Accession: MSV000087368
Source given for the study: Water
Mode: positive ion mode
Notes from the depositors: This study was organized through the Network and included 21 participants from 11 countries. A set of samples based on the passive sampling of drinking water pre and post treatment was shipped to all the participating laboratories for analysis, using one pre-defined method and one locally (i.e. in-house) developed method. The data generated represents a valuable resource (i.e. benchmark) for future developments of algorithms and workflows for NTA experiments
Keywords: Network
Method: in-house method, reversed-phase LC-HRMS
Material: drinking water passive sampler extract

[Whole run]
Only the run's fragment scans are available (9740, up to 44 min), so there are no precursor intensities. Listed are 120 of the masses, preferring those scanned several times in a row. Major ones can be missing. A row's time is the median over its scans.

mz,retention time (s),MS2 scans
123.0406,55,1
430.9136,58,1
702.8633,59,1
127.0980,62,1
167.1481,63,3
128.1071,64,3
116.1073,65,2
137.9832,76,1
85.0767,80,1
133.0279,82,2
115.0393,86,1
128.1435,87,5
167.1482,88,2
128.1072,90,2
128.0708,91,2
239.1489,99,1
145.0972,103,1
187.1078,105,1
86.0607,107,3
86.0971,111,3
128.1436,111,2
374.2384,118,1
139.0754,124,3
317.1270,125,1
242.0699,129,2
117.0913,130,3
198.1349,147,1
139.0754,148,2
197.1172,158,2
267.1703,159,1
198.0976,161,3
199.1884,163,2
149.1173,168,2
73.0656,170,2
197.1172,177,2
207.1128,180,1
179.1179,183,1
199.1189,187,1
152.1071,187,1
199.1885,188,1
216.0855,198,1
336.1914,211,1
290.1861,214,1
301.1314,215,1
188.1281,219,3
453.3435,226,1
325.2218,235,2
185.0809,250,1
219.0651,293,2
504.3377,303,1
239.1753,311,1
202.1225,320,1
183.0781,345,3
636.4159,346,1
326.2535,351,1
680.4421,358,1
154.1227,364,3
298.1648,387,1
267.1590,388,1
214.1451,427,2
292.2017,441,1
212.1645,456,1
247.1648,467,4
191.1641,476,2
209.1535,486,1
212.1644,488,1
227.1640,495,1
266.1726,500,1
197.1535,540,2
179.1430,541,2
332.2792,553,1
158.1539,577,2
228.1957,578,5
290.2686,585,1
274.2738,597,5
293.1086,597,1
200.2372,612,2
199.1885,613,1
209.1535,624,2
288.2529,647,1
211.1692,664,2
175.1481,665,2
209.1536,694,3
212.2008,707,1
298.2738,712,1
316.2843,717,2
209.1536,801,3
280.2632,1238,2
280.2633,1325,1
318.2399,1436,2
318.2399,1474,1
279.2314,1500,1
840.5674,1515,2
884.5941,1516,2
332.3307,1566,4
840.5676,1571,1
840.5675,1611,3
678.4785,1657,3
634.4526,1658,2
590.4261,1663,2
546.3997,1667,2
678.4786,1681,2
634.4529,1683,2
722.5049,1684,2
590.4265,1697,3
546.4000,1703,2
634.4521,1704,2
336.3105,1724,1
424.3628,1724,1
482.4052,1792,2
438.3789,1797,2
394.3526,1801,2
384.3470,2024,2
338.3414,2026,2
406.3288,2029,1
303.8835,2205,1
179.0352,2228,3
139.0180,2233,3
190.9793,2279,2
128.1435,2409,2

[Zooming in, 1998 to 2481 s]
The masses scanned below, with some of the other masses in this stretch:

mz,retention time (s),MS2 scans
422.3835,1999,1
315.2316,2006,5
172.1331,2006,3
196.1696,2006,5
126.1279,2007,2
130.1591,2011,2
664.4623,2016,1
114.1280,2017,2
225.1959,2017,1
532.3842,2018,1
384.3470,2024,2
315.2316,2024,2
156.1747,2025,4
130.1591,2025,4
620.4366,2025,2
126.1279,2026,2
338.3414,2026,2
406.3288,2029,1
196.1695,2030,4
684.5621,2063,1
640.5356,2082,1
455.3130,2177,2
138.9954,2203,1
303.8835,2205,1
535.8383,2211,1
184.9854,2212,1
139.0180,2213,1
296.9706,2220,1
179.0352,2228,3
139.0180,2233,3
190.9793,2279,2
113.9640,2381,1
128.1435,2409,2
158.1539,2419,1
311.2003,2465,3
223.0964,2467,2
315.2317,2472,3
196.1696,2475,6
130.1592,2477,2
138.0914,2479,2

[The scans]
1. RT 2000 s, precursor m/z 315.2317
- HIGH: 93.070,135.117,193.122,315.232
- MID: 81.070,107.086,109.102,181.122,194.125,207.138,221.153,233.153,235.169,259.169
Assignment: Likely formula C21H30O2 ([M+H]+, ion C21H31O2+). Estimated probability 0.95.
Possible structures for C21H30O2 [M+H]+ (probability):
delta9-Tetrahydrocannabinol, CCCCCc1cc(O)c2c(c1)OC(C)(C)C1CCC(C)=CC21, p=21%
Cannabidiol, C=C(C)C1CCC(C)=CC1c1c(O)cc(CCCCC)cc1O, p=19%
Isotetrahydrocannabinol, C=C(C)C1CCC2(C)CC1c1c(O)cc(CCCCC)cc1O2, p=4%
C=C(C)C1CCC=C(C)C1c1c(O)cc(CCCCC)cc1O, p=4%
CC=CC1CCC(C)=CC1c1c(O)cc(CCCCC)cc1O, p=4%
none of these, p=48%
Fragment ions:
m/z 81.070 C6H9+
m/z 93.070 C7H9+
m/z 107.086 C8H11+
m/z 109.102 C8H13+
m/z 135.117 C10H15+
m/z 181.122 C11H17O2+
m/z 193.122 C12H17O2+
m/z 207.138 C13H19O2+
m/z 221.153 C14H21O2+ (C7H10 lost)
m/z 233.153 C15H21O2+ (C6H10 lost)
m/z 235.169 C15H23O2+ (C6H8 lost)
m/z 259.169 C17H23O2+ (C4H8 lost)
m/z 315.232 C21H31O2+ (precursor)

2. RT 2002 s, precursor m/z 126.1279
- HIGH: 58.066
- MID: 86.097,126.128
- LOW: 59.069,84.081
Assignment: The ion is C8H16N+. Possibly formed in the source. Estimated probability 0.97.
Fragment ions:
m/z 58.066 C3H8N+ (C5H8 lost)
m/z 86.097 C5H12N+ (C3H4 lost)
m/z 126.128 C8H16N+ (precursor)

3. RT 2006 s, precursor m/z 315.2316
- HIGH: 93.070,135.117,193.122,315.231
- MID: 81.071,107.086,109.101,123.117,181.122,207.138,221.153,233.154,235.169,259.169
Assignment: Likely formula C21H30O2 ([M+H]+, ion C21H31O2+). Estimated probability 0.95.
Possible structures for C21H30O2 [M+H]+ (probability):
delta9-Tetrahydrocannabinol, CCCCCc1cc(O)c2c(c1)OC(C)(C)C1CCC(C)=CC21, p=21%
Cannabidiol, C=C(C)C1CCC(C)=CC1c1c(O)cc(CCCCC)cc1O, p=19%
Isotetrahydrocannabinol, C=C(C)C1CCC2(C)CC1c1c(O)cc(CCCCC)cc1O2, p=4%
C=C(C)C1CCC=C(C)C1c1c(O)cc(CCCCC)cc1O, p=4%
CC=CC1CCC(C)=CC1c1c(O)cc(CCCCC)cc1O, p=4%
none of these, p=48%
Fragment ions:
m/z 81.071 C6H9+
m/z 93.070 C7H9+
m/z 107.086 C8H11+
m/z 109.101 C8H13+
m/z 123.117 C9H15+
m/z 135.117 C10H15+
m/z 181.122 C11H17O2+
m/z 193.122 C12H17O2+
m/z 207.138 C13H19O2+
m/z 221.153 C14H21O2+ (C7H10 lost)
m/z 233.154 C15H21O2+ (C6H10 lost)
m/z 235.169 C15H23O2+ (C6H8 lost)
m/z 259.169 C17H23O2+ (C4H8 lost)
m/z 315.231 C21H31O2+ (precursor)

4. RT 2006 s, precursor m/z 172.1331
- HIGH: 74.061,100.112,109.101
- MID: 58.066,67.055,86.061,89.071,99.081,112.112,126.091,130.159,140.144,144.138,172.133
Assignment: The ion is C9H18NO2+. Estimated probability 1.00.
Fragment ions:
m/z 67.055 C5H7+
m/z 99.081 C6H11O+ (C3H7NO lost)
m/z 109.101 C8H13+ (CH5NO2 lost)
m/z 172.133 C9H18NO2+ (precursor)

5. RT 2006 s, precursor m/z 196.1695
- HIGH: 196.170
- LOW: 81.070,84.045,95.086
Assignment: The ion is C12H22NO+. Estimated probability 1.00.
Fragment ions:
m/z 81.070 C6H9+
m/z 84.045 C4H6NO+
m/z 95.086 C7H11+
m/z 196.170 C12H22NO+ (precursor)

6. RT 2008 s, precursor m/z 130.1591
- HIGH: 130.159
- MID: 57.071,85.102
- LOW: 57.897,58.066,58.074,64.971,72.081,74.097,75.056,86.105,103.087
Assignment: The ion is C8H20N+. Estimated probability 0.97. Likely class: Organonitrogen compounds.
Fragment ions:
m/z 57.071 C4H9+ (C4H11N lost)
m/z 58.066 C3H8N+ (C5H12 lost)
m/z 72.081 C4H10N+ (C4H10 lost)
m/z 74.097 C4H12N+ (C4H8 lost)
m/z 85.102 C6H13+ (C2H7N lost)
m/z 130.159 C8H20N+ (precursor)

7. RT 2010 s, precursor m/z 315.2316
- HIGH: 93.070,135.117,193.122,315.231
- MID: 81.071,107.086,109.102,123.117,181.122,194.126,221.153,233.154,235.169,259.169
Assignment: Likely formula C21H30O2 ([M+H]+, ion C21H31O2+). Estimated probability 0.95.
Possible structures for C21H30O2 [M+H]+ (probability):
delta9-Tetrahydrocannabinol, CCCCCc1cc(O)c2c(c1)OC(C)(C)C1CCC(C)=CC21, p=21%
Cannabidiol, C=C(C)C1CCC(C)=CC1c1c(O)cc(CCCCC)cc1O, p=19%
Isotetrahydrocannabinol, C=C(C)C1CCC2(C)CC1c1c(O)cc(CCCCC)cc1O2, p=4%
C=C(C)C1CCC=C(C)C1c1c(O)cc(CCCCC)cc1O, p=4%
CC=CC1CCC(C)=CC1c1c(O)cc(CCCCC)cc1O, p=4%
none of these, p=48%
Fragment ions:
m/z 81.071 C6H9+
m/z 93.070 C7H9+
m/z 107.086 C8H11+
m/z 109.102 C8H13+
m/z 123.117 C9H15+
m/z 135.117 C10H15+
m/z 181.122 C11H17O2+
m/z 193.122 C12H17O2+
m/z 221.153 C14H21O2+ (C7H10 lost)
m/z 233.154 C15H21O2+ (C6H10 lost)
m/z 235.169 C15H23O2+ (C6H8 lost)
m/z 259.169 C17H23O2+ (C4H8 lost)
m/z 315.231 C21H31O2+ (precursor)

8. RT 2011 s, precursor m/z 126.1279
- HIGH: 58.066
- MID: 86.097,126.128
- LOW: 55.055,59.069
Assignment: The ion is C8H16N+. Possibly formed in the source. Estimated probability 0.97.
Fragment ions:
m/z 58.066 C3H8N+ (C5H8 lost)
m/z 86.097 C5H12N+ (C3H4 lost)
m/z 126.128 C8H16N+ (precursor)

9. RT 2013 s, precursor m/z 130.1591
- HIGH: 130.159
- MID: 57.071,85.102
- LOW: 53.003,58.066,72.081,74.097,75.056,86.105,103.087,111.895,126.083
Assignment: The ion is C8H20N+. Estimated probability 0.97. Likely class: Organonitrogen compounds.
Fragment ions:
m/z 57.071 C4H9+ (C4H11N lost)
m/z 72.081 C4H10N+ (C4H10 lost)
m/z 74.097 C4H12N+ (C4H8 lost)
m/z 85.102 C6H13+ (C2H7N lost)
m/z 130.159 C8H20N+ (precursor)

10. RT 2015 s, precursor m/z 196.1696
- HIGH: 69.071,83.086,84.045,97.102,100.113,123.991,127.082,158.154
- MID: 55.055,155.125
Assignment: The ion is C12H22NO+. Estimated probability 0.94.
Possible structures (probability):
11-isocyanatoundec-1-ene, C=CCCCCCCCCCN=C=O as [M+H]+, p=24%
N-(9-hydroxynonyl)prop-2-enamide, C=CC(=O)NCCCCCCCCCO as [M+H-H2O]+, p=4%
none of these, p=72%
Fragment ions:
m/z 55.055 C4H7+
m/z 69.071 C5H9+
m/z 83.086 C6H11+
m/z 84.045 C4H6NO+
m/z 97.102 C7H13+ (C5H9NO lost)
m/z 100.113 C6H14N+ (C6H8O lost)
m/z 158.154 C9H20NO+ (C3H2 lost)

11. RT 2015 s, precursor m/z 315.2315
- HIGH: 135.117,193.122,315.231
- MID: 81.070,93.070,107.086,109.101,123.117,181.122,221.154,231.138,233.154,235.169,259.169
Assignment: Likely formula C21H30O2 ([M+H]+, ion C21H31O2+). Estimated probability 0.95.
Possible structures for C21H30O2 [M+H]+ (probability):
delta9-Tetrahydrocannabinol, CCCCCc1cc(O)c2c(c1)OC(C)(C)C1CCC(C)=CC21, p=21%
Cannabidiol, C=C(C)C1CCC(C)=CC1c1c(O)cc(CCCCC)cc1O, p=19%
Isotetrahydrocannabinol, C=C(C)C1CCC2(C)CC1c1c(O)cc(CCCCC)cc1O2, p=4%
C=C(C)C1CCC=C(C)C1c1c(O)cc(CCCCC)cc1O, p=4%
CC=CC1CCC(C)=CC1c1c(O)cc(CCCCC)cc1O, p=4%
none of these, p=48%
Fragment ions:
m/z 81.070 C6H9+
m/z 93.070 C7H9+
m/z 107.086 C8H11+
m/z 109.101 C8H13+
m/z 123.117 C9H15+
m/z 135.117 C10H15+
m/z 181.122 C11H17O2+
m/z 193.122 C12H17O2+
m/z 221.154 C14H21O2+ (C7H10 lost)
m/z 231.138 C15H19O2+ (C6H12 lost)
m/z 233.154 C15H21O2+ (C6H10 lost)
m/z 235.169 C15H23O2+ (C6H8 lost)
m/z 259.169 C17H23O2+ (C4H8 lost)
m/z 315.231 C21H31O2+ (precursor)

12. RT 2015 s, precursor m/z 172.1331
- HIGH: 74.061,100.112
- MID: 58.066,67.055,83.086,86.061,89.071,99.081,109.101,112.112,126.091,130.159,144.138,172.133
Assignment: The ion is C9H18NO2+. Estimated probability 1.00.
Fragment ions:
m/z 67.055 C5H7+
m/z 83.086 C6H11+ (C3H7NO2 lost)
m/z 99.081 C6H11O+ (C3H7NO lost)
m/z 109.101 C8H13+ (CH5NO2 lost)
m/z 172.133 C9H18NO2+ (precursor)

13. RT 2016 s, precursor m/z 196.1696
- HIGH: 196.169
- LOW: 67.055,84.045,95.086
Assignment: The ion is C12H22NO+. Estimated probability 1.00.
Fragment ions:
m/z 67.055 C5H7+
m/z 84.045 C4H6NO+
m/z 95.086 C7H11+
m/z 196.169 C12H22NO+ (precursor)

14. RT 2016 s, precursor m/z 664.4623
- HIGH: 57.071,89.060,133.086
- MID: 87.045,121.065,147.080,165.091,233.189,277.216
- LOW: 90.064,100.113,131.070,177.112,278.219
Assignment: Likely formula C34H62O11 ([M+NH4]+, ion C34H66NO11+). Estimated probability 0.98.
Possible structures for C34H62O11 [M+NH4]+ (probability):
Oxtoxynol-10, CC(C)(C)CC(C)(C)c1ccc(OCCOCCOCCOCCOCCOCCOCCOCCOCCOCCO)cc1, p=48%
CCCCCCCCc1ccc(OCCOCCOCCOCCOCCOCCOCCOCCOCCOCCO)cc1, p=10%
none of these, p=42%
Fragment ions:
m/z 57.071 C4H9+
m/z 87.045 C4H7O2+
m/z 89.060 C4H9O2+
m/z 121.065 C8H9O+
m/z 133.086 C6H13O3+
m/z 147.080 C10H11O+
m/z 165.091 C10H13O2+
m/z 177.112 C8H17O4+
m/z 233.189 C16H25O+
m/z 277.216 C18H29O2+

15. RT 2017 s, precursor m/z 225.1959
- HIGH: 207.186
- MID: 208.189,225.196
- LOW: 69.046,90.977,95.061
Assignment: Likely formula C13H24N2O ([M+H]+, ion C13H25N2O+). Estimated probability 0.95.
Possible structures for C13H24N2O [M+H]+ (probability):
1-(1H-imidazol-2-yl)decan-1-ol, CCCCCCCCCC(O)c1ncc[nH]1, p=36%
1-(1H-imidazol-2-yl)decan-2-ol, CCCCCCCCC(O)Cc1ncc[nH]1, p=12%
CCCCCCCCCC(O)c1cnc[nH]1 (in silico), p=4%
none of these, p=48%
Fragment ions:
m/z 69.046 C3H5N2+
m/z 95.061 C5H7N2+
m/z 207.186 C13H23N2+ (H2O lost)
m/z 225.196 C13H25N2O+ (precursor)

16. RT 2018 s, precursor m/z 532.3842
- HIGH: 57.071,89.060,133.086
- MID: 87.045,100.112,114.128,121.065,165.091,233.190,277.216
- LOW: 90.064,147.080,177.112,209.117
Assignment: The ion is C28H54NO8+. Estimated probability 1.00.
Fragment ions:
m/z 57.071 C4H9+
m/z 87.045 C4H7O2+
m/z 121.065 C8H9O+
m/z 147.080 C10H11O+
m/z 165.091 C10H13O2+
m/z 209.117 C12H17O3+
m/z 233.190 C16H25O+
m/z 277.216 C18H29O2+

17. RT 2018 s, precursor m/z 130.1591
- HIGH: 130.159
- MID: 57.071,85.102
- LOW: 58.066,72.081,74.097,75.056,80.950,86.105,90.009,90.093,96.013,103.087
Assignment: The ion is C8H20N+. Estimated probability 0.97.
Fragment ions:
m/z 57.071 C4H9+ (C4H11N lost)
m/z 58.066 C3H8N+ (C5H12 lost)
m/z 72.081 C4H10N+ (C4H10 lost)
m/z 74.097 C4H12N+ (C4H8 lost)
m/z 85.102 C6H13+ (C2H7N lost)
m/z 130.159 C8H20N+ (precursor)

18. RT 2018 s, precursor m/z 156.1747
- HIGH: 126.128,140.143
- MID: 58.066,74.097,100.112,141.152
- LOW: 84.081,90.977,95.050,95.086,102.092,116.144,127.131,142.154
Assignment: The ion is C10H22N+. Estimated probability 0.98.
Fragment ions:
m/z 58.066 C3H8N+ (C7H14 lost)
m/z 74.097 C4H12N+ (C6H10 lost)
m/z 84.081 C5H10N+ (C5H12 lost)
m/z 100.112 C6H14N+ (C4H8 lost)
m/z 116.144 C7H18N+ (C3H4 lost)
m/z 126.128 C8H16N+ (C2H6 lost)
m/z 140.143 C9H18N+ (CH4 lost)

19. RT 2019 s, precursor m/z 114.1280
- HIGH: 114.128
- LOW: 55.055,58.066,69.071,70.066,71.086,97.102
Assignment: The ion is C7H16N+. Estimated probability 1.00.
Fragment ions:
m/z 55.055 C4H7+ (C3H9N lost)
m/z 58.066 C3H8N+ (C4H8 lost)
m/z 69.071 C5H9+ (C2H7N lost)
m/z 70.066 C4H8N+ (C3H8 lost)
m/z 71.086 C5H11+ (C2H5N lost)
m/z 97.102 C7H13+ (NH3 lost)
m/z 114.128 C7H16N+ (precursor)

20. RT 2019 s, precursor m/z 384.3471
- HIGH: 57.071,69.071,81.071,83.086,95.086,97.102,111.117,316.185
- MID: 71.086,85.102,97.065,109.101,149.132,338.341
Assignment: Likely formula C23H45NO3 ([M+H]+, ion C23H46NO3+). Estimated probability 0.94.
Fragment ions:
m/z 57.071 C4H9+
m/z 69.071 C5H9+
m/z 71.086 C5H11+
m/z 81.071 C6H9+
m/z 83.086 C6H11+
m/z 85.102 C6H13+
m/z 95.086 C7H11+
m/z 97.065 C6H9O+
m/z 97.102 C7H13+
m/z 109.101 C8H13+
m/z 111.117 C8H15+
m/z 149.132 C11H17+
m/z 338.341 C22H44NO+ (CH2O2 lost)

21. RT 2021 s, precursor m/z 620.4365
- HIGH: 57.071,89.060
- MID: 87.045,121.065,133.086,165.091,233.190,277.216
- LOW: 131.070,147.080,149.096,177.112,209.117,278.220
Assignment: Likely formula C32H58O10 ([M+NH4]+, ion C32H62NO10+). Estimated probability 0.98.
Possible structures for C32H58O10 [M+NH4]+ (probability):
Igepal CA, CC(C)(C)CC(C)(C)c1ccc(OCCOCCOCCOCCOCCOCCOCCOCCOCCO)cc1, p=48%
CCCCCCCCc1ccc(OCCOCCOCCOCCOCCOCCOCCOCCOCCO)cc1, p=10%
none of these, p=42%
Fragment ions:
m/z 57.071 C4H9+
m/z 87.045 C4H7O2+
m/z 89.060 C4H9O2+
m/z 121.065 C8H9O+
m/z 133.086 C6H13O3+
m/z 147.080 C10H11O+
m/z 165.091 C10H13O2+
m/z 177.112 C8H17O4+
m/z 233.190 C16H25O+
m/z 277.216 C18H29O2+

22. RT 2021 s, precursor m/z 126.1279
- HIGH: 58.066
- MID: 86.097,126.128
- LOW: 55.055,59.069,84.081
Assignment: The ion is C8H16N+. Possibly formed in the source. Estimated probability 0.97.
Fragment ions:
m/z 58.066 C3H8N+ (C5H8 lost)
m/z 86.097 C5H12N+ (C3H4 lost)
m/z 126.128 C8H16N+ (precursor)

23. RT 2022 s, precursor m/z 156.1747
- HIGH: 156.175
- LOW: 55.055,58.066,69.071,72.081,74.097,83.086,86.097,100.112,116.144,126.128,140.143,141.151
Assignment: The ion is C10H22N+. Estimated probability 1.00.
Fragment ions:
m/z 55.055 C4H7+
m/z 58.066 C3H8N+ (C7H14 lost)
m/z 69.071 C5H9+ (C5H13N lost)
m/z 72.081 C4H10N+ (C6H12 lost)
m/z 74.097 C4H12N+ (C6H10 lost)
m/z 83.086 C6H11+ (C4H11N lost)
m/z 86.097 C5H12N+ (C5H10 lost)
m/z 100.112 C6H14N+ (C4H8 lost)
m/z 116.144 C7H18N+ (C3H4 lost)
m/z 126.128 C8H16N+ (C2H6 lost)
m/z 140.143 C9H18N+ (CH4 lost)
m/z 156.175 C10H22N+ (precursor)

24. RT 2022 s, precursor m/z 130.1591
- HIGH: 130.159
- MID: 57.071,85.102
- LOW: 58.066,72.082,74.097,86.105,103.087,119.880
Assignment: The ion is C8H20N+. Estimated probability 0.97.
Fragment ions:
m/z 57.071 C4H9+ (C4H11N lost)
m/z 58.066 C3H8N+ (C5H12 lost)
m/z 72.082 C4H10N+ (C4H10 lost)
m/z 85.102 C6H13+ (C2H7N lost)
m/z 130.159 C8H20N+ (precursor)

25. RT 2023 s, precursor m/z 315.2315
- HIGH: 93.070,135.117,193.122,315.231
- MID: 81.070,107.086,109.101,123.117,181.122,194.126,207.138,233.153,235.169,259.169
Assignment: Likely formula C21H30O2 ([M+H]+, ion C21H31O2+). Estimated probability 0.95.
Possible structures for C21H30O2 [M+H]+ (probability):
delta9-Tetrahydrocannabinol, CCCCCc1cc(O)c2c(c1)OC(C)(C)C1CCC(C)=CC21, p=21%
Cannabidiol, C=C(C)C1CCC(C)=CC1c1c(O)cc(CCCCC)cc1O, p=19%
Isotetrahydrocannabinol, C=C(C)C1CCC2(C)CC1c1c(O)cc(CCCCC)cc1O2, p=4%
C=C(C)C1CCC=C(C)C1c1c(O)cc(CCCCC)cc1O, p=4%
CC=CC1CCC(C)=CC1c1c(O)cc(CCCCC)cc1O, p=4%
none of these, p=48%
Fragment ions:
m/z 81.070 C6H9+
m/z 93.070 C7H9+
m/z 107.086 C8H11+
m/z 109.101 C8H13+
m/z 123.117 C9H15+
m/z 135.117 C10H15+
m/z 181.122 C11H17O2+
m/z 193.122 C12H17O2+
m/z 207.138 C13H19O2+
m/z 233.153 C15H21O2+ (C6H10 lost)
m/z 235.169 C15H23O2+ (C6H8 lost)
m/z 259.169 C17H23O2+ (C4H8 lost)
m/z 315.231 C21H31O2+ (precursor)

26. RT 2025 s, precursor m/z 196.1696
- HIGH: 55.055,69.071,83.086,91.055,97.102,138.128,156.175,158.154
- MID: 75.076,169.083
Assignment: The ion is C12H22NO+. Estimated probability 0.95.
Possible structures for C12H23NO2 [M+H-H2O]+ (probability):
CC(C)=CCCC(C)CNC(C)C(=O)O, p=8%
CCCCCC=CCCCNCC(=O)O, p=4%
none of these, p=88%
Fragment ions:
m/z 55.055 C4H7+
m/z 69.071 C5H9+
m/z 83.086 C6H11+
m/z 91.055 C7H7+
m/z 97.102 C7H13+ (C5H9NO lost)
m/z 138.128 C9H16N+ (C3H6O lost)
m/z 158.154 C9H20NO+ (C3H2 lost)

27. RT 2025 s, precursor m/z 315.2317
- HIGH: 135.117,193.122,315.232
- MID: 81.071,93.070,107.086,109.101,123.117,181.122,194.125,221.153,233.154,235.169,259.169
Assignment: Likely formula C21H30O2 ([M+H]+, ion C21H31O2+). Estimated probability 0.95.
Possible structures for C21H30O2 [M+H]+ (probability):
delta9-Tetrahydrocannabinol, CCCCCc1cc(O)c2c(c1)OC(C)(C)C1CCC(C)=CC21, p=21%
Cannabidiol, C=C(C)C1CCC(C)=CC1c1c(O)cc(CCCCC)cc1O, p=19%
Isotetrahydrocannabinol, C=C(C)C1CCC2(C)CC1c1c(O)cc(CCCCC)cc1O2, p=4%
C=C(C)C1CCC=C(C)C1c1c(O)cc(CCCCC)cc1O, p=4%
CC=CC1CCC(C)=CC1c1c(O)cc(CCCCC)cc1O, p=4%
none of these, p=48%
Fragment ions:
m/z 81.071 C6H9+
m/z 93.070 C7H9+
m/z 107.086 C8H11+
m/z 109.101 C8H13+
m/z 123.117 C9H15+
m/z 135.117 C10H15+
m/z 181.122 C11H17O2+
m/z 193.122 C12H17O2+
m/z 221.153 C14H21O2+ (C7H10 lost)
m/z 233.154 C15H21O2+ (C6H10 lost)
m/z 235.169 C15H23O2+ (C6H8 lost)
m/z 259.169 C17H23O2+ (C4H8 lost)
m/z 315.232 C21H31O2+ (precursor)

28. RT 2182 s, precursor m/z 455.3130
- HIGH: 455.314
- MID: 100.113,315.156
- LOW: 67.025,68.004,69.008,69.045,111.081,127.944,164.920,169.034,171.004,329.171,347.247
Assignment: The ion is C27H44NaO4+. This ion alone may not settle the call.

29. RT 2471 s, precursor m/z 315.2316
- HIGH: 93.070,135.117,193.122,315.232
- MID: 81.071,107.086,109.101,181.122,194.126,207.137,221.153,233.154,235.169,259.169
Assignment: Likely formula C21H30O2 ([M+H]+, ion C21H31O2+). Estimated probability 0.95.
Possible structures for C21H30O2 [M+H]+ (probability):
delta9-Tetrahydrocannabinol, CCCCCc1cc(O)c2c(c1)OC(C)(C)C1CCC(C)=CC21, p=21%
Cannabidiol, C=C(C)C1CCC(C)=CC1c1c(O)cc(CCCCC)cc1O, p=19%
Isotetrahydrocannabinol, C=C(C)C1CCC2(C)CC1c1c(O)cc(CCCCC)cc1O2, p=4%
C=C(C)C1CCC=C(C)C1c1c(O)cc(CCCCC)cc1O, p=4%
CC=CC1CCC(C)=CC1c1c(O)cc(CCCCC)cc1O, p=4%
none of these, p=48%
Fragment ions:
m/z 81.071 C6H9+
m/z 93.070 C7H9+
m/z 107.086 C8H11+
m/z 109.101 C8H13+
m/z 135.117 C10H15+
m/z 181.122 C11H17O2+
m/z 193.122 C12H17O2+
m/z 207.137 C13H19O2+
m/z 221.153 C14H21O2+ (C7H10 lost)
m/z 233.154 C15H21O2+ (C6H10 lost)
m/z 235.169 C15H23O2+ (C6H8 lost)
m/z 259.169 C17H23O2+ (C4H8 lost)
m/z 315.232 C21H31O2+ (precursor)

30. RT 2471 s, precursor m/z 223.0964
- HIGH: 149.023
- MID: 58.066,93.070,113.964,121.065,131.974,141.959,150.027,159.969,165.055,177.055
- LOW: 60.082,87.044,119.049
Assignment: Likely formula C12H14O4 ([M+H]+, ion C12H15O4+). Estimated probability 0.99. Likely class: Benzene and substituted derivatives.
Possible structures for C12H14O4 [M+H]+ (probability):
Diethyl phthalate, CCOC(=O)c1ccccc1C(=O)OCC, p=40%
none of these, p=60%
Fragment ions:
m/z 87.044 C4H7O2+
m/z 93.070 C7H9+
m/z 119.049 C8H7O+
m/z 121.065 C8H9O+
m/z 149.023 C8H5O3+ (C4H10O lost)
m/z 165.055 C9H9O3+ (C3H6O lost)
m/z 177.055 C10H9O3+ (C2H6O lost)

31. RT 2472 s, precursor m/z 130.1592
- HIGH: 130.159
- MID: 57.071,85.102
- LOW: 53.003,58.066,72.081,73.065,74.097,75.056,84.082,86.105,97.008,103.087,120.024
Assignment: The ion is C8H20N+. Estimated probability 0.97. Likely class: Organonitrogen compounds.
Fragment ions:
m/z 57.071 C4H9+ (C4H11N lost)
m/z 58.066 C3H8N+ (C5H12 lost)
m/z 72.081 C4H10N+ (C4H10 lost)
m/z 74.097 C4H12N+ (C4H8 lost)
m/z 85.102 C6H13+ (C2H7N lost)
m/z 130.159 C8H20N+ (precursor)

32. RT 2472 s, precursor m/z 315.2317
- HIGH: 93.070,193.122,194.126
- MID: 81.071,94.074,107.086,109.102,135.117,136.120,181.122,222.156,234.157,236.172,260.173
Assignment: Likely formula C21H30O2 ([M+H]+, ion C21H31O2+). Estimated probability 0.91.
Possible structures for C21H30O2 [M+H]+ (probability):
delta9-Tetrahydrocannabinol, CCCCCc1cc(O)c2c(c1)OC(C)(C)C1CCC(C)=CC21, p=20%
Cannabidiol, C=C(C)C1CCC(C)=CC1c1c(O)cc(CCCCC)cc1O, p=19%
Isotetrahydrocannabinol, C=C(C)C1CCC2(C)CC1c1c(O)cc(CCCCC)cc1O2, p=4%
C=C(C)C1CCC=C(C)C1c1c(O)cc(CCCCC)cc1O, p=4%
CC=CC1CCC(C)=CC1c1c(O)cc(CCCCC)cc1O, p=4%
none of these, p=49%
Fragment ions:
m/z 81.071 C6H9+
m/z 93.070 C7H9+
m/z 107.086 C8H11+
m/z 109.102 C8H13+
m/z 135.117 C10H15+
m/z 181.122 C11H17O2+
m/z 193.122 C12H17O2+

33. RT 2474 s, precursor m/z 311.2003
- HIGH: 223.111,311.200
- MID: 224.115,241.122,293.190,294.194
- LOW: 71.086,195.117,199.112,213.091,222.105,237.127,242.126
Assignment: [M+H]+ of C21H26O2: Cannabinol, CCCCCc1cc(O)c2c(c1)OC(C)(C)c1ccc(C)cc1-2, or an isomer much like it. Estimated probability 0.99.
Possible structures for C21H26O2 [M+H]+ (probability):
Cannabinol, CCCCCc1cc(O)c2c(c1)OC(C)(C)c1ccc(C)cc1-2, p=37%
Cannabinodiol, C=C(C)c1ccc(C)cc1-c1c(O)cc(CCCCC)cc1O, p=5%
6,6,10-trimethyl-3-pentylbenzo[c]chromen-1-ol, CCCCCc1cc(O)c2c(c1)OC(C)(C)c1cccc(C)c1-2, p=4%
none of these, p=54%
Fragment ions:
m/z 71.086 C5H11+
m/z 195.117 C15H15+
m/z 213.091 C14H13O2+ (C7H14 lost)
m/z 223.111 C16H15O+ (C5H12O lost)
m/z 237.127 C17H17O+ (C4H10O lost)
m/z 241.122 C16H17O2+ (C5H10 lost)
m/z 293.190 C21H25O+ (H2O lost)
m/z 311.200 C21H27O2+ (precursor)

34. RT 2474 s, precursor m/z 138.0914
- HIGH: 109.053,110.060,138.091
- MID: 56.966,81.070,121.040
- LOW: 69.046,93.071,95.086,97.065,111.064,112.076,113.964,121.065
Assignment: Likely formula C8H11NO ([M+H]+, ion C8H12NO+). Estimated probability 0.93.
Possible structures for C8H11NO [M+H]+ (probability):
4-(ethylamino)phenol, CCNc1ccc(O)cc1, p=10%
none of these, p=90%
Fragment ions:
m/z 81.070 C6H9+ (C2H3NO lost)
m/z 93.071 C7H9+ (CH3NO lost)
m/z 95.086 C7H11+ (HNCO lost)
m/z 97.065 C6H9O+ (C2H3N lost)
m/z 109.053 C6H7NO+•
m/z 110.060 C6H8NO+ (C2H4 lost)
m/z 112.076 C6H10NO+ (C2H2 lost)
m/z 121.065 C8H9O+ (NH3 lost)
m/z 138.091 C8H12NO+ (precursor)

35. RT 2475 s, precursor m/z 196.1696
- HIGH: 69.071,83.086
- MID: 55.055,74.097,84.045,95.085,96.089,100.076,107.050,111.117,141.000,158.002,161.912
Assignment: The ion is C12H22NO+. Estimated probability 1.00.
Possible structures for C12H21NO [M+H]+ (probability):
11-isocyanatoundec-1-ene, C=CCCCCCCCCCN=C=O, p=14%
isocyanatocycloundecane, O=C=NC1CCCCCCCCCC1, p=9%
none of these, p=77%
Fragment ions:
m/z 55.055 C4H7+
m/z 69.071 C5H9+
m/z 74.097 C4H12N+
m/z 83.086 C6H11+
m/z 84.045 C4H6NO+
m/z 95.085 C7H11+
m/z 100.076 C5H10NO+ (C7H12 lost)
m/z 107.050 C7H7O+
m/z 111.117 C8H15+ (C4H7NO lost)

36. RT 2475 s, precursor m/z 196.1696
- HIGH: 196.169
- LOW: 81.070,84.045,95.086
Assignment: The ion is C12H22NO+. Estimated probability 1.00.
Fragment ions:
m/z 81.070 C6H9+
m/z 84.045 C4H6NO+
m/z 95.086 C7H11+
m/z 196.169 C12H22NO+ (precursor)

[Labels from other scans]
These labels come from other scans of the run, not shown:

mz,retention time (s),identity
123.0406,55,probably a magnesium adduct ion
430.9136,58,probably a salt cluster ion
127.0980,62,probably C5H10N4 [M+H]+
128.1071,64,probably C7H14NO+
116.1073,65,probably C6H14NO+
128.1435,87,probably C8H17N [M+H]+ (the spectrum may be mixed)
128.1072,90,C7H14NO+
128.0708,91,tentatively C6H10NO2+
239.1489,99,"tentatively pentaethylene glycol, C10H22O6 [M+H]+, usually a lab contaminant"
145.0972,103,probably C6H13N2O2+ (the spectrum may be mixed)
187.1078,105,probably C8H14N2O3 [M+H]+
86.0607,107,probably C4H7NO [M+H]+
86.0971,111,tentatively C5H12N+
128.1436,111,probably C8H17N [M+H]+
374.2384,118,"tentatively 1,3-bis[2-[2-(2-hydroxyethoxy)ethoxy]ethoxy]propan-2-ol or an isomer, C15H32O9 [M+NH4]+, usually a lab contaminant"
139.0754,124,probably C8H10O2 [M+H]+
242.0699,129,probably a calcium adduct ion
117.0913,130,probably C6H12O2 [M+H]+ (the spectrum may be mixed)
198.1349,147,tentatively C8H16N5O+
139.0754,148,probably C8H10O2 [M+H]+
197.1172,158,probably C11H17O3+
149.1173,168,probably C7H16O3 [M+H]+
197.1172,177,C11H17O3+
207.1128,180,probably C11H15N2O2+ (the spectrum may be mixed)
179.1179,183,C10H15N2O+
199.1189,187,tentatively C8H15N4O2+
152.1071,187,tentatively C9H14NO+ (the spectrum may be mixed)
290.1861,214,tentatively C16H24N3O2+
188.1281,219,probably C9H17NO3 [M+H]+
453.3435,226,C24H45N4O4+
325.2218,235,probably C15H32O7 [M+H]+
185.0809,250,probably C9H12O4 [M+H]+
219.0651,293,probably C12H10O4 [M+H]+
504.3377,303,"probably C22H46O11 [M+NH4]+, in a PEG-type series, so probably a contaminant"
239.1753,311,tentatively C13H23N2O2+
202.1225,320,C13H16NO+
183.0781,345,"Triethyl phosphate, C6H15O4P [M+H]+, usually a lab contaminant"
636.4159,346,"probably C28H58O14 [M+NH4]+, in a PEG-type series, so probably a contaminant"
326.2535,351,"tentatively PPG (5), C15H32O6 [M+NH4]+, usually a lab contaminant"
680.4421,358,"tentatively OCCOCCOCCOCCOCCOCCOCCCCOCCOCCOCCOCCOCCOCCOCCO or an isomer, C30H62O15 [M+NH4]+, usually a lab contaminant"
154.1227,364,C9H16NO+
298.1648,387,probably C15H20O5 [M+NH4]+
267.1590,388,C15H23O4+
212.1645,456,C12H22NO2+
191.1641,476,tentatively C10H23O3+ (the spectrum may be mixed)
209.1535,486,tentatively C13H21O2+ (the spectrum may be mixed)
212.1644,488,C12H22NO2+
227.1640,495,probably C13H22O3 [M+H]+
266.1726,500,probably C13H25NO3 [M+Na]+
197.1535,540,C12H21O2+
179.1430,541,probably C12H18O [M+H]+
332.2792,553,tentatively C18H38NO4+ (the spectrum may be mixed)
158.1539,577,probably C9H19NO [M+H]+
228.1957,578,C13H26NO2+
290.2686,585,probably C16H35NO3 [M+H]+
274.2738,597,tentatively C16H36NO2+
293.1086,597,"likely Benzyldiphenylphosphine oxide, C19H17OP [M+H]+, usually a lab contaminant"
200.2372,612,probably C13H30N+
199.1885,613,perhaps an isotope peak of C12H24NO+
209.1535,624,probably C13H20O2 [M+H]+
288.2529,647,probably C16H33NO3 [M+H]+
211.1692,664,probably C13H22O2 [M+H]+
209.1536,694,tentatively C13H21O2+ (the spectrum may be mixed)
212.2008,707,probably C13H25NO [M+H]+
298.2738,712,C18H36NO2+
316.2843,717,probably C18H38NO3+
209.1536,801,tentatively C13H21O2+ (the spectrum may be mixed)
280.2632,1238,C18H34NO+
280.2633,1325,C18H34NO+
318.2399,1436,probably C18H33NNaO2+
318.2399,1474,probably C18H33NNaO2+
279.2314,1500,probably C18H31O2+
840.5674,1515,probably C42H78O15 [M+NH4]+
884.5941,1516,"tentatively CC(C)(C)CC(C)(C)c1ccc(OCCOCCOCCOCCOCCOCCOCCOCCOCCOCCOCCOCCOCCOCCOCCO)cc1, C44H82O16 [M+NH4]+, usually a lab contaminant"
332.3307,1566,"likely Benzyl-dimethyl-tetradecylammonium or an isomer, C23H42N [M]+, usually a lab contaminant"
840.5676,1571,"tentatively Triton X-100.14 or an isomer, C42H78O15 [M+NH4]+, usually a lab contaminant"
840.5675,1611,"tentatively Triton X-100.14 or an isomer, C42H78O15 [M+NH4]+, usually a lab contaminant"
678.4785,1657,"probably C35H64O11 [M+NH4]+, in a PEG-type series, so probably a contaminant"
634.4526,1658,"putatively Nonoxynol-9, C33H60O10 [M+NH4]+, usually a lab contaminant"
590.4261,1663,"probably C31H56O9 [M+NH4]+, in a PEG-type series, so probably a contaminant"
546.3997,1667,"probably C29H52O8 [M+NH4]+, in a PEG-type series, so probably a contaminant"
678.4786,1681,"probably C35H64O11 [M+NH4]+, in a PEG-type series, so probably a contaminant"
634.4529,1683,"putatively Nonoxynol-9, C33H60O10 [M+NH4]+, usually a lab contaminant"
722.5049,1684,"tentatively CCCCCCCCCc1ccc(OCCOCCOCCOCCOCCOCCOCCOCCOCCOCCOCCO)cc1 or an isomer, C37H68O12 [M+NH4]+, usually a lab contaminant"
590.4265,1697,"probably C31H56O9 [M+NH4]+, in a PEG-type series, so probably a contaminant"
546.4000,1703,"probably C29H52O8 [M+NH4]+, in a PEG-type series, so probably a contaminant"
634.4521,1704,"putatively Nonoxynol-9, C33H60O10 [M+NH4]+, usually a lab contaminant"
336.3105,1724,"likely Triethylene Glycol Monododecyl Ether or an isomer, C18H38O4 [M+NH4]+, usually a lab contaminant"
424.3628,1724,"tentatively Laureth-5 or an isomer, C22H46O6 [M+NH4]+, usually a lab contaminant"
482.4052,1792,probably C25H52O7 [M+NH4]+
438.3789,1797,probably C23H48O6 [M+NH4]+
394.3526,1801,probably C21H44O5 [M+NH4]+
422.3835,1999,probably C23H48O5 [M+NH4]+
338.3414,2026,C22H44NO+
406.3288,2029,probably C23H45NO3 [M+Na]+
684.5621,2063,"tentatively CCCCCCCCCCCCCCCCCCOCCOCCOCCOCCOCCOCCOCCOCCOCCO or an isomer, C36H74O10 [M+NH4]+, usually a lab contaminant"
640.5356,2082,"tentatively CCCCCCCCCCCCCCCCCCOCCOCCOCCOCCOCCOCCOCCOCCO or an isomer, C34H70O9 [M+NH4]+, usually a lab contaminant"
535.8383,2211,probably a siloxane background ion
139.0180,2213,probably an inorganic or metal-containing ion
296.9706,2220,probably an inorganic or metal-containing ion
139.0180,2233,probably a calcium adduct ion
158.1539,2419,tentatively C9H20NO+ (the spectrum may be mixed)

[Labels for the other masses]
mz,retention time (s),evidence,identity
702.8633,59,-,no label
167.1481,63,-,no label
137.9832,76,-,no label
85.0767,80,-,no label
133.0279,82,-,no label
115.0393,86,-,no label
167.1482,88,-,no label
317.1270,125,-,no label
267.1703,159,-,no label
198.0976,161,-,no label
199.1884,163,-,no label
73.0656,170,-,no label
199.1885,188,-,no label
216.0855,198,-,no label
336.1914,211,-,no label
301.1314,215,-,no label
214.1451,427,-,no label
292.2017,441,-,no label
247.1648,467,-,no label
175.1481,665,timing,probably [M+H-2H2O]+ of the molecule that gives 211.1692 (C13H22O2)
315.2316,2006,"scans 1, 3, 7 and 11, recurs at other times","probably C21H30O2 [M+H]+ (perhaps background, or a peak's tail)"
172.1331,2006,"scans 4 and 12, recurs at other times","C9H18NO2+ (perhaps background, or a peak's tail)"
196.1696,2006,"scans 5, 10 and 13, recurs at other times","C12H22NO+ (perhaps background, or a peak's tail)"
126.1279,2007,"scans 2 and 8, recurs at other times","probably C8H16N+ (perhaps background, or a peak's tail)"
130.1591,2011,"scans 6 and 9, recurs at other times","C8H20N+ (perhaps background, or a peak's tail)"
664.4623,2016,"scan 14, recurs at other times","probably C34H62O11 [M+NH4]+ (perhaps background, or a peak's tail)"
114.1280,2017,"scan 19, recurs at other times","C7H16N+ (perhaps background, or a peak's tail)"
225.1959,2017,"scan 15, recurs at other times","probably C13H24N2O [M+H]+ (perhaps background, or a peak's tail)"
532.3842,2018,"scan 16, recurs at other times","C28H54NO8+ (perhaps background, or a peak's tail)"
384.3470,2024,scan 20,probably C23H45NO3 [M+H]+
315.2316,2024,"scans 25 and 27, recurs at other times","probably C21H30O2 [M+H]+ (perhaps background, or a peak's tail)"
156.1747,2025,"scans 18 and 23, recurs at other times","C10H22N+ (perhaps background, or a peak's tail)"
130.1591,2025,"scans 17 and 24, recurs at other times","C8H20N+ (perhaps background, or a peak's tail)"
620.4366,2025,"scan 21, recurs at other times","probably C32H58O10 [M+NH4]+ (perhaps background, or a peak's tail)"
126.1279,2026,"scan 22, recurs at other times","probably C8H16N+ (perhaps background, or a peak's tail)"
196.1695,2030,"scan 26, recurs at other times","C12H22NO+ (perhaps background, or a peak's tail)"
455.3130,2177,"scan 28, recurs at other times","probably C27H44NaO4+ (perhaps background, or a peak's tail)"
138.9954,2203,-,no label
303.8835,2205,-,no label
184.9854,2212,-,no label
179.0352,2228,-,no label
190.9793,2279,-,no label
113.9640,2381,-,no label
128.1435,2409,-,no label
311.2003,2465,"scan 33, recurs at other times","Cannabinol or an isomer, C21H26O2 [M+H]+ (perhaps background, or a peak's tail)"
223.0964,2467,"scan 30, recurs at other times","probably C12H14O4 [M+H]+ (perhaps background, or a peak's tail)"
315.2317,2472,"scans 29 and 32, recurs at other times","probably C21H30O2 [M+H]+ (perhaps background, or a peak's tail)"
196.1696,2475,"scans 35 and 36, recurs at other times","C12H22NO+ (perhaps background, or a peak's tail)"
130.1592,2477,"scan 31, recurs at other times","C8H20N+ (perhaps background, or a peak's tail)"
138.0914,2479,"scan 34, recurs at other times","probably C8H11NO [M+H]+ (perhaps background, or a peak's tail)"

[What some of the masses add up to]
- At 664 s, 2 masses probably come from one molecule, C13H22O2: 211.1692 [M+H]+ and 175.1481 [M+H-2H2O]+.